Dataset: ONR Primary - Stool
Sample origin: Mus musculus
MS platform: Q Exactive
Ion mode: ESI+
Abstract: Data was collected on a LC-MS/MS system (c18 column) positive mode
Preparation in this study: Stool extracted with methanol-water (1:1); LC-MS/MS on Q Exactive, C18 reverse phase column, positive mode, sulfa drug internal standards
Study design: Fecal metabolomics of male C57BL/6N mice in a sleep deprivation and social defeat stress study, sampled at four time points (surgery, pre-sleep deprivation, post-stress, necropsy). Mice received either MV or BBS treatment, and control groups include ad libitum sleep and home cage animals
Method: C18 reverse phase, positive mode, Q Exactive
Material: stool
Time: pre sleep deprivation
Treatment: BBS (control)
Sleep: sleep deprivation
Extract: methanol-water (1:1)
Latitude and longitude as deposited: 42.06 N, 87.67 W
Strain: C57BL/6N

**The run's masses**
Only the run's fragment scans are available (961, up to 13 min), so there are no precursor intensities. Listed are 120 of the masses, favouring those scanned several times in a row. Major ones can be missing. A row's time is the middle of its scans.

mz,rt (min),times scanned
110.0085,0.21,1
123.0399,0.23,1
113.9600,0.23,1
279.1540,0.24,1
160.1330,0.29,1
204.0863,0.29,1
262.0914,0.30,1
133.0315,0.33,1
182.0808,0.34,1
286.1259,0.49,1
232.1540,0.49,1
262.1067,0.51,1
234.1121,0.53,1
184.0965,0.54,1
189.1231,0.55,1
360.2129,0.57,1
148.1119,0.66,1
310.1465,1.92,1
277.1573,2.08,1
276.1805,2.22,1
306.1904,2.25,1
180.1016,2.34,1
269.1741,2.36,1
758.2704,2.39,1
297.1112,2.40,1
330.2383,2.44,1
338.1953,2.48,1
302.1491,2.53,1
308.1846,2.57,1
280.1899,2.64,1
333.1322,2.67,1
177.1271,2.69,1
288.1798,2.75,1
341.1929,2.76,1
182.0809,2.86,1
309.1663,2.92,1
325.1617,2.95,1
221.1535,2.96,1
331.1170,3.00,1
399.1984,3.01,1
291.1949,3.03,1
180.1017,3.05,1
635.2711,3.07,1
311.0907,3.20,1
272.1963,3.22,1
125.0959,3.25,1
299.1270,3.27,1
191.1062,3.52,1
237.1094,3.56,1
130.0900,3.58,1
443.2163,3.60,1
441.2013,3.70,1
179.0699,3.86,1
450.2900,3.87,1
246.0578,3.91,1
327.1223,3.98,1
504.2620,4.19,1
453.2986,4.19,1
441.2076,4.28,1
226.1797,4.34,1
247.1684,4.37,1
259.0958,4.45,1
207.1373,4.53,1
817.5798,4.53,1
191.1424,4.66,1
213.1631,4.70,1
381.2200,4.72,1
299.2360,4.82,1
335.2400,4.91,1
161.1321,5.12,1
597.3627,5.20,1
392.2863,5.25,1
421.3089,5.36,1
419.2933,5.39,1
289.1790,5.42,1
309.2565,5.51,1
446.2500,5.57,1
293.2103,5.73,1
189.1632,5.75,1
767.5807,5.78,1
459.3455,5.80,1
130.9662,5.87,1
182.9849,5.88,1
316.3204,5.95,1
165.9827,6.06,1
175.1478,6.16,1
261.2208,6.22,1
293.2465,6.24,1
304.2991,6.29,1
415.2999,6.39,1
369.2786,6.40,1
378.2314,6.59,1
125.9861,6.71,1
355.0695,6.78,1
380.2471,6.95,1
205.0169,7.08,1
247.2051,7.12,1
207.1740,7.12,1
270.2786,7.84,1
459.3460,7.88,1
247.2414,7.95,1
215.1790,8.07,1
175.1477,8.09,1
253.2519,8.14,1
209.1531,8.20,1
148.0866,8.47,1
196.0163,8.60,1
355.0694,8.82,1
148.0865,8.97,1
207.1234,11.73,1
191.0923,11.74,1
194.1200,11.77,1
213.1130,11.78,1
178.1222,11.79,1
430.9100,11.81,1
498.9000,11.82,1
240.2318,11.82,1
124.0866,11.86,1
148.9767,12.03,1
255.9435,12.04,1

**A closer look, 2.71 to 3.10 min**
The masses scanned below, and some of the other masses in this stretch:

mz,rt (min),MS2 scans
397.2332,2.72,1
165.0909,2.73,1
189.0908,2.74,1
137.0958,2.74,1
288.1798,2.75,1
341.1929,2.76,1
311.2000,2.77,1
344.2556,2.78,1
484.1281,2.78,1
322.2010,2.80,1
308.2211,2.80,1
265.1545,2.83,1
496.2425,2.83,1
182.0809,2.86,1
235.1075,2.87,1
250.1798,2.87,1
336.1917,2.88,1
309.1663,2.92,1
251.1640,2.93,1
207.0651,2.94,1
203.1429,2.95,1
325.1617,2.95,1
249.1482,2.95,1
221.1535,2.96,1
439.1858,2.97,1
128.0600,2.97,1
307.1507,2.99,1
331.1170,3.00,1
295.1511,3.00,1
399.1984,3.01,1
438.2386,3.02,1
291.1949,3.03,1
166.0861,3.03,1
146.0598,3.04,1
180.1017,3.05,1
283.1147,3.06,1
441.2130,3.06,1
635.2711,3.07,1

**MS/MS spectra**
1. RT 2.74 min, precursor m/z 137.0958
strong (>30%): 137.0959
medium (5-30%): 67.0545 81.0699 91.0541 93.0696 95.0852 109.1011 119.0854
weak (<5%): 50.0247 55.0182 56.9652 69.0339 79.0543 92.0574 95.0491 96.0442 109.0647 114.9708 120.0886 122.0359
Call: The ion is C9H13O+. Estimated probability 1.00.
Fragment ions:
55.0182 = C3H3O+ loss of C6H10
67.0545 = C5H7+ loss of C4H6O
79.0543 = C6H7+ loss of C3H6O
81.0699 = C6H9+ loss of C3H4O
91.0541 = C7H7+ loss of C2H6O
93.0696 = C7H9+ loss of C2H4O
95.0491 = C6H7O+ loss of C3H6
95.0852 = C7H11+ loss of C2H2O
109.0647 = C7H9O+ loss of C2H4
109.1011 = C8H13+ loss of CO
119.0854 = C9H11+ loss of H2O
137.0959 = C9H13O+ precursor

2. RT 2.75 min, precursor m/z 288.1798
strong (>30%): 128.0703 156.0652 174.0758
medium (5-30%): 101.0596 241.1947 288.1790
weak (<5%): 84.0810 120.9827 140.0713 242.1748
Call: Ion C14H26NO5+, likely [M+H]+ of C14H25NO5; structure open. Estimated probability 0.90.
Fragment ions:
101.0596 = C5H9O2+ loss of C9H17NO3
128.0703 = C6H10NO2+ loss of C8H16O3
156.0652 = C7H10NO3+ loss of C7H16O2
174.0758 = C7H12NO4+ loss of C7H14O
242.1748 = C13H24NO3+ loss of CH2O2
288.1790 = C14H26NO5+ precursor

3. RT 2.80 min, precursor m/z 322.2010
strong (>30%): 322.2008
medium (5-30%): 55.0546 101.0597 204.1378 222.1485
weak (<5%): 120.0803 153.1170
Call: The ion is C18H28NO4+. Estimated probability 1.00.
Fragment ions:
55.0546 = C4H7+
101.0597 = C5H9O2+
120.0803 = C8H10N+
204.1378 = C13H18NO+ loss of C5H10O3
222.1485 = C13H20NO2+ loss of C5H8O2
322.2008 = C18H28NO4+ precursor

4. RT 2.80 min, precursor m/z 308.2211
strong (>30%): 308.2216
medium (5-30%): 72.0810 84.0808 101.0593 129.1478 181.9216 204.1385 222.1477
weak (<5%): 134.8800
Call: The ion is C18H30NO3+. Estimated probability 0.99.
Fragment ions:
72.0810 = C4H10N+
84.0808 = C5H10N+
101.0593 = C5H9O2+
204.1385 = C13H18NO+ loss of C5H12O2
222.1477 = C13H20NO2+ loss of C5H10O
308.2216 = C18H30NO3+ precursor

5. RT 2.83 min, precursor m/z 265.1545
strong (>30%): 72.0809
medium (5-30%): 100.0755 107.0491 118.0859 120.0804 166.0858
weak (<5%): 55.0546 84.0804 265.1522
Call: Ion C14H21N2O3+, likely [M+H]+ of C14H20N2O3; structure open. Estimated probability 0.99.
Candidates for C14H20N2O3 [M+H]+, with the chance of each:
0.39 Valylphenylalanine, CC(C)C(N)C(=O)NC(Cc1ccccc1)C(=O)O
0.61 other
Fragment ions:
72.0809 = C4H10N+ loss of C10H11NO3
100.0755 = C5H10NO+ loss of C9H11NO2
107.0491 = C7H7O+ loss of C7H14N2O2
118.0859 = C5H12NO2+ loss of C9H9NO
120.0804 = C8H10N+ loss of C6H11NO3
166.0858 = C9H12NO2+ loss of C5H9NO
265.1522 = C14H21N2O3+ precursor

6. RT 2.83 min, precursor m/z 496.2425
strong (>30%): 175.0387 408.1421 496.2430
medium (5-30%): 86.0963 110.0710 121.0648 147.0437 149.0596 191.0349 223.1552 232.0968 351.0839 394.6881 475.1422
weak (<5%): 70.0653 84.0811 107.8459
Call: Ion C27H34N3O6+, likely [M+H]+ of C27H33N3O6; structure open. Estimated probability 0.92.
Candidates for C27H33N3O6 [M+H]+, with the chance of each:
0.09 COc1c2ccc(c1OC)Oc1cc(ccc1O)C=CC(=O)NCCCNCCCCNC(=O)C=C2
0.06 COc1ccc2cc1Oc1cc(cc(OC)c1O)C=CC(=O)NCCCCNCCCNC(=O)C=C2
0.04 COc1cc2ccc1Oc1cc(cc(OC)c1O)C=CC(=O)NCCCCNCCCNC(=O)C=C2 (in silico)
0.03 COc1cc2ccc1Oc1cc(cc(OC)c1O)C=CC(=O)NCCCNCCCCNC(=O)C=C2 (in silico)
0.78 other
Fragment ions:
70.0653 = C4H8N+
84.0811 = C5H10N+
86.0963 = C5H12N+
110.0710 = C5H8N3+
121.0648 = C8H9O+
147.0437 = C9H7O2+
149.0596 = C9H9O2+
175.0387 = C10H7O3+
232.0968 = C13H14NO3+
351.0839 = C18H13N3O5+•
408.1421 = C23H22NO6+ loss of C4H12N2
496.2430 = C27H34N3O6+ precursor

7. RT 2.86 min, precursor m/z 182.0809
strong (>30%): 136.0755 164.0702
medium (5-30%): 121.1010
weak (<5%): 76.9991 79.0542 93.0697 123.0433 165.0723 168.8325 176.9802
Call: Ion C9H12NO3+, likely [M+H]+ of C9H11NO3; structure open. Estimated probability 0.96.
Fragment ions:
136.0755 = C8H10NO+ loss of CH2O2
164.0702 = C9H10NO2+ loss of H2O

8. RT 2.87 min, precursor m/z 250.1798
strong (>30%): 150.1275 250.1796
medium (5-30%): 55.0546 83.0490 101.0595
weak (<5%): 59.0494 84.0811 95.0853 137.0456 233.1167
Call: The ion is C15H24NO2+. Estimated probability 1.00.
Fragment ions:
55.0546 = C4H7+ loss of C11H17NO2
83.0490 = C5H7O+ loss of C10H17NO
101.0595 = C5H9O2+ loss of C10H15N
150.1275 = C10H16N+ loss of C5H8O2
250.1796 = C15H24NO2+ precursor

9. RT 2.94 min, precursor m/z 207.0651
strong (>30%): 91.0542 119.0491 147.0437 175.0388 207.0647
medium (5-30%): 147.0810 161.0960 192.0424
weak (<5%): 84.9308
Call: Sinapic acid, C11H12O5, [M+H-H2O]+, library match (level 2). SMILES COc1cc(C=CC(=O)O)cc(OC)c1O.
Fragment ions:
91.0542 = C7H7+ benzyl/tropylium
119.0491 = C8H7O+ loss of C3H4O3
147.0437 = C9H7O2+ coumaroyl acylium
175.0388 = C10H7O3+ loss of CH4O
207.0647 = C11H11O4+ precursor

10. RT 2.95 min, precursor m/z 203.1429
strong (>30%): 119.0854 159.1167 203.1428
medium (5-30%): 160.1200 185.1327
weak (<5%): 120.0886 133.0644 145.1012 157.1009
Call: The ion is C14H19O+. Estimated probability 0.99.
Fragment ions:
119.0854 = C9H11+ loss of C5H8O
133.0644 = C9H9O+ loss of C5H10
157.1009 = C12H13+ loss of C2H6O
159.1167 = C12H15+ loss of C2H4O
185.1327 = C14H17+ loss of H2O
203.1428 = C14H19O+ precursor

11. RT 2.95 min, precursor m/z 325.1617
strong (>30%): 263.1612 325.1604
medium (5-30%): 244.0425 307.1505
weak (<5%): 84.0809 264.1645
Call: Ion C15H26NaO6+, likely [M+Na]+ of C15H26O6; structure open. Estimated probability 0.98.
Fragment ions:
263.1612 = C14H24NaO3+ loss of CH2O3
307.1505 = C15H24NaO5+ loss of H2O
325.1604 = C15H26NaO6+ precursor

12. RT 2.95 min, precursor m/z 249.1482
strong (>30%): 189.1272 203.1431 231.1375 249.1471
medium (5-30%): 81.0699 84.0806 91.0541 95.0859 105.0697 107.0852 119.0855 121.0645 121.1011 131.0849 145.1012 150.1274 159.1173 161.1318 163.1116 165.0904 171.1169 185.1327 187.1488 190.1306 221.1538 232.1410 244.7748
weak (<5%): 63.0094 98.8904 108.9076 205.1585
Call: The ion is C15H21O3+. Estimated probability 1.00.
Fragment ions:
81.0699 = C6H9+ loss of C9H12O3
91.0541 = C7H7+ loss of C8H14O3
95.0859 = C7H11+ loss of C8H10O3
105.0697 = C8H9+ loss of C7H12O3
107.0852 = C8H11+ loss of C7H10O3
119.0855 = C9H11+ loss of C6H10O3
121.0645 = C8H9O+ loss of C7H12O2
121.1011 = C9H13+ loss of C6H8O3
131.0849 = C10H11+ loss of C5H10O3
145.1012 = C11H13+ loss of C4H8O3
159.1173 = C12H15+ loss of C3H6O3
161.1318 = C12H17+ loss of C3H4O3
163.1116 = C11H15O+ loss of C4H6O2
165.0904 = C10H13O2+ loss of C5H8O
171.1169 = C13H15+ loss of C2H6O3
185.1327 = C14H17+ loss of CH2O2 + H2O
187.1488 = C14H19+ loss of CH2O3
189.1272 = C13H17O+ loss of C2H4O2
203.1431 = C14H19O+ loss of CH2O2
205.1585 = C14H21O+ loss of CO2
221.1538 = C14H21O2+ loss of CO
231.1375 = C15H19O2+ loss of H2O
249.1471 = C15H21O3+ precursor

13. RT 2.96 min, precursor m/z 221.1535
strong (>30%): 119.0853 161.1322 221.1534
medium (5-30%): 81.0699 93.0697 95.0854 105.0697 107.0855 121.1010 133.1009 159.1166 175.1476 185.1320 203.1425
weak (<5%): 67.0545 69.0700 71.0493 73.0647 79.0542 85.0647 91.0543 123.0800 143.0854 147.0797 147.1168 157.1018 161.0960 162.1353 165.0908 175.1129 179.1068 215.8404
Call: Ion C14H21O2+, likely [M+H]+ of C14H20O2; structure open. Estimated probability 0.85.
Fragment ions:
71.0493 = C4H7O+ loss of C10H14O
81.0699 = C6H9+ loss of C8H12O2
91.0543 = C7H7+ loss of C7H14O2
93.0697 = C7H9+ loss of C7H12O2
95.0854 = C7H11+ loss of C7H10O2
105.0697 = C8H9+ loss of C6H12O2
107.0855 = C8H11+ loss of C6H10O2
119.0853 = C9H11+ loss of C5H10O2
121.1010 = C9H13+ loss of C5H8O2
133.1009 = C10H13+ loss of C4H8O2
143.0854 = C11H11+
147.1168 = C11H15+ loss of C3H6O2
159.1166 = C12H15+ loss of C2H6O2
161.1322 = C12H17+ loss of C2H4O2
175.1476 = C13H19+ loss of CH2O2
185.1320 = C14H17+ loss of 2 H2O
203.1425 = C14H19O+ loss of H2O
221.1534 = C14H21O2+ precursor

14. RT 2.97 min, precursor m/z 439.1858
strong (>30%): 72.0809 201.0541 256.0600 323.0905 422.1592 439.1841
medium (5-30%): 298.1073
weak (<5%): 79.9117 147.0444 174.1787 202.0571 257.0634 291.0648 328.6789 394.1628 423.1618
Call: Ion formula probably C24H27N2O6+. Estimated probability 0.88.
Fragment ions:
72.0809 = C4H10N+
201.0541 = C12H9O3+
256.0600 = C14H10NO4+ loss of C10H17NO2
291.0648 = C18H11O4+ loss of C6H16N2O2
298.1073 = C17H16NO4+ loss of C7H11NO2
323.0905 = C19H15O5+ loss of C5H12N2O
422.1592 = C24H24NO6+ loss of NH3
439.1841 = C24H27N2O6+ precursor

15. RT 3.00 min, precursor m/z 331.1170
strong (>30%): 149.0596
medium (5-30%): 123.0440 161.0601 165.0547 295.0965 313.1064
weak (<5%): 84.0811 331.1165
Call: Ion C18H19O6+, likely [M+H]+ of C18H18O6; structure open. Estimated probability 0.99.
Candidates for C18H18O6 [M+H]+, with the chance of each:
0.13 3,4-bis[(3,4-dihydroxyphenyl)methyl]oxolan-2-one, O=C1OCC(Cc2ccc(O)c(O)c2)C1Cc1ccc(O)c(O)c1
0.06 O=C1OCC(Cc2cc(O)cc(O)c2)C1Cc1cc(O)cc(O)c1 (in silico)
0.81 other
Fragment ions:
123.0440 = C7H7O2+
149.0596 = C9H9O2+ loss of C9H10O4
161.0601 = C10H9O2+ loss of C8H10O4
165.0547 = C9H9O3+ loss of C9H10O3
295.0965 = C18H15O4+ loss of 2 H2O
313.1064 = C18H17O5+ loss of H2O
331.1165 = C18H19O6+ precursor

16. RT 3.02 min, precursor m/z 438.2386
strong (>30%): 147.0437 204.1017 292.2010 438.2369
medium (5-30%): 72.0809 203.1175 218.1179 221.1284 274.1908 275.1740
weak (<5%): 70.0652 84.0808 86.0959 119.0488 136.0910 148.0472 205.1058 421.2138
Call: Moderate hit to Dicoumaroyl Spermidine, O=C(C=Cc1ccc(O)cc1)NCCCCNCCCNC(=O)C=Cc1ccc(O)cc1; C25H31N3O4 as [M+H]+. The formula is firmer than the structure.
Fragment ions:
72.0809 = C4H10N+
119.0488 = C8H7O+
147.0437 = C9H7O2+
203.1175 = C12H15N2O+
204.1017 = C12H14NO2+
221.1284 = C12H17N2O2+
274.1908 = C16H24N3O+ loss of C9H8O3
275.1740 = C16H23N2O2+ loss of C9H9NO2
292.2010 = C16H26N3O2+ loss of C9H6O2
438.2369 = C25H32N3O4+ precursor

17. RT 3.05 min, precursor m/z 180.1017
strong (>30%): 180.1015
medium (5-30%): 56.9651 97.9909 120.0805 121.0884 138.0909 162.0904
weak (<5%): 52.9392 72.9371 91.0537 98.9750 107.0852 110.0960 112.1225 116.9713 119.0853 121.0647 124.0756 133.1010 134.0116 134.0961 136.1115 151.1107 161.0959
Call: The ion is C10H14NO2+. Estimated probability 0.99.
Fragment ions:
91.0537 = C7H7+ loss of C3H7NO2
107.0852 = C8H11+ loss of C2H3NO2
110.0960 = C7H12N+ loss of C3H2O2
119.0853 = C9H11+ loss of CH3NO2
120.0805 = C8H10N+ loss of C2H4O2
121.0647 = C8H9O+ loss of C2H5NO
121.0884 = C8H11N+•
124.0756 = C7H10NO+ loss of C3H4O
134.0961 = C9H12N+ loss of CH2O2
136.1115 = C9H14N+ loss of CO2
138.0909 = C8H12NO+ loss of C2H2O
162.0904 = C10H12NO+ loss of H2O
180.1015 = C10H14NO2+ precursor

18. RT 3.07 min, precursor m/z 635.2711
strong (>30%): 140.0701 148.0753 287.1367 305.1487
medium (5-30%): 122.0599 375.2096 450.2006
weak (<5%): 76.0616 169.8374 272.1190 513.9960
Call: Ion C31H41N2O12+, likely [M+H]+ of C31H40N2O12; structure open. What was isolated is the M+2 isotope of that ion. Estimated probability 0.70.

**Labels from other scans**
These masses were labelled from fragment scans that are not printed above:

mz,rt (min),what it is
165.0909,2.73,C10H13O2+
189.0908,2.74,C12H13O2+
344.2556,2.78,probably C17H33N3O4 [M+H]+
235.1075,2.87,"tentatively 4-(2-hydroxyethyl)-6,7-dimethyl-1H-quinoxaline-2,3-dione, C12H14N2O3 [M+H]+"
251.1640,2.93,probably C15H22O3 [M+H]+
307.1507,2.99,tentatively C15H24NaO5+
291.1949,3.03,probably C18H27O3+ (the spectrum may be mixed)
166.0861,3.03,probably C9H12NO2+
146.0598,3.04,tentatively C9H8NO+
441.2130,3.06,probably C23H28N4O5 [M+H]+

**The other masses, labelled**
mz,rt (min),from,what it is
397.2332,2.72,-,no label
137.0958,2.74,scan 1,C9H13O+
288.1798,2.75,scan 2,probably C14H25NO5 [M+H]+
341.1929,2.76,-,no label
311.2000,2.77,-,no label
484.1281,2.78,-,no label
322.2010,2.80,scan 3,C18H28NO4+
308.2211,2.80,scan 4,C18H30NO3+
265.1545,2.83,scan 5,probably C14H20N2O3 [M+H]+
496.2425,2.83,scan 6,probably C27H33N3O6 [M+H]+
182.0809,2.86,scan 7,probably C9H11NO3 [M+H]+
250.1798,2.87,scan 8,C15H24NO2+
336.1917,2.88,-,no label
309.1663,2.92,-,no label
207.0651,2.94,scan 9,"putatively Sinapic acid, C11H12O5 [M+H-H2O]+"
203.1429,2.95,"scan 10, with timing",probably [M+H-H2O]+ of the molecule that gives 221.1535 (C14H20O2)
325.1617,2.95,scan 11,probably C15H26O6 [M+Na]+
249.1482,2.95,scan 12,C15H21O3+
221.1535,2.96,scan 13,probably C14H20O2 [M+H]+
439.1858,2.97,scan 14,tentatively C24H27N2O6+
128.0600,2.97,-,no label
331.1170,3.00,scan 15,probably C18H18O6 [M+H]+
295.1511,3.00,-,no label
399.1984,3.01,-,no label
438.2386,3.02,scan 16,"tentatively Dicoumaroyl Spermidine or an isomer, C25H31N3O4 [M+H]+"
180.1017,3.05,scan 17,C10H14NO2+
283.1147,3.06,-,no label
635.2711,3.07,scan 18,perhaps an isotope peak of C31H41N2O12+

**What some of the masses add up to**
- At 2.96 min, 2 masses probably come from one molecule, C14H20O2: 221.1535 [M+H]+ and 203.1429 [M+H-H2O]+.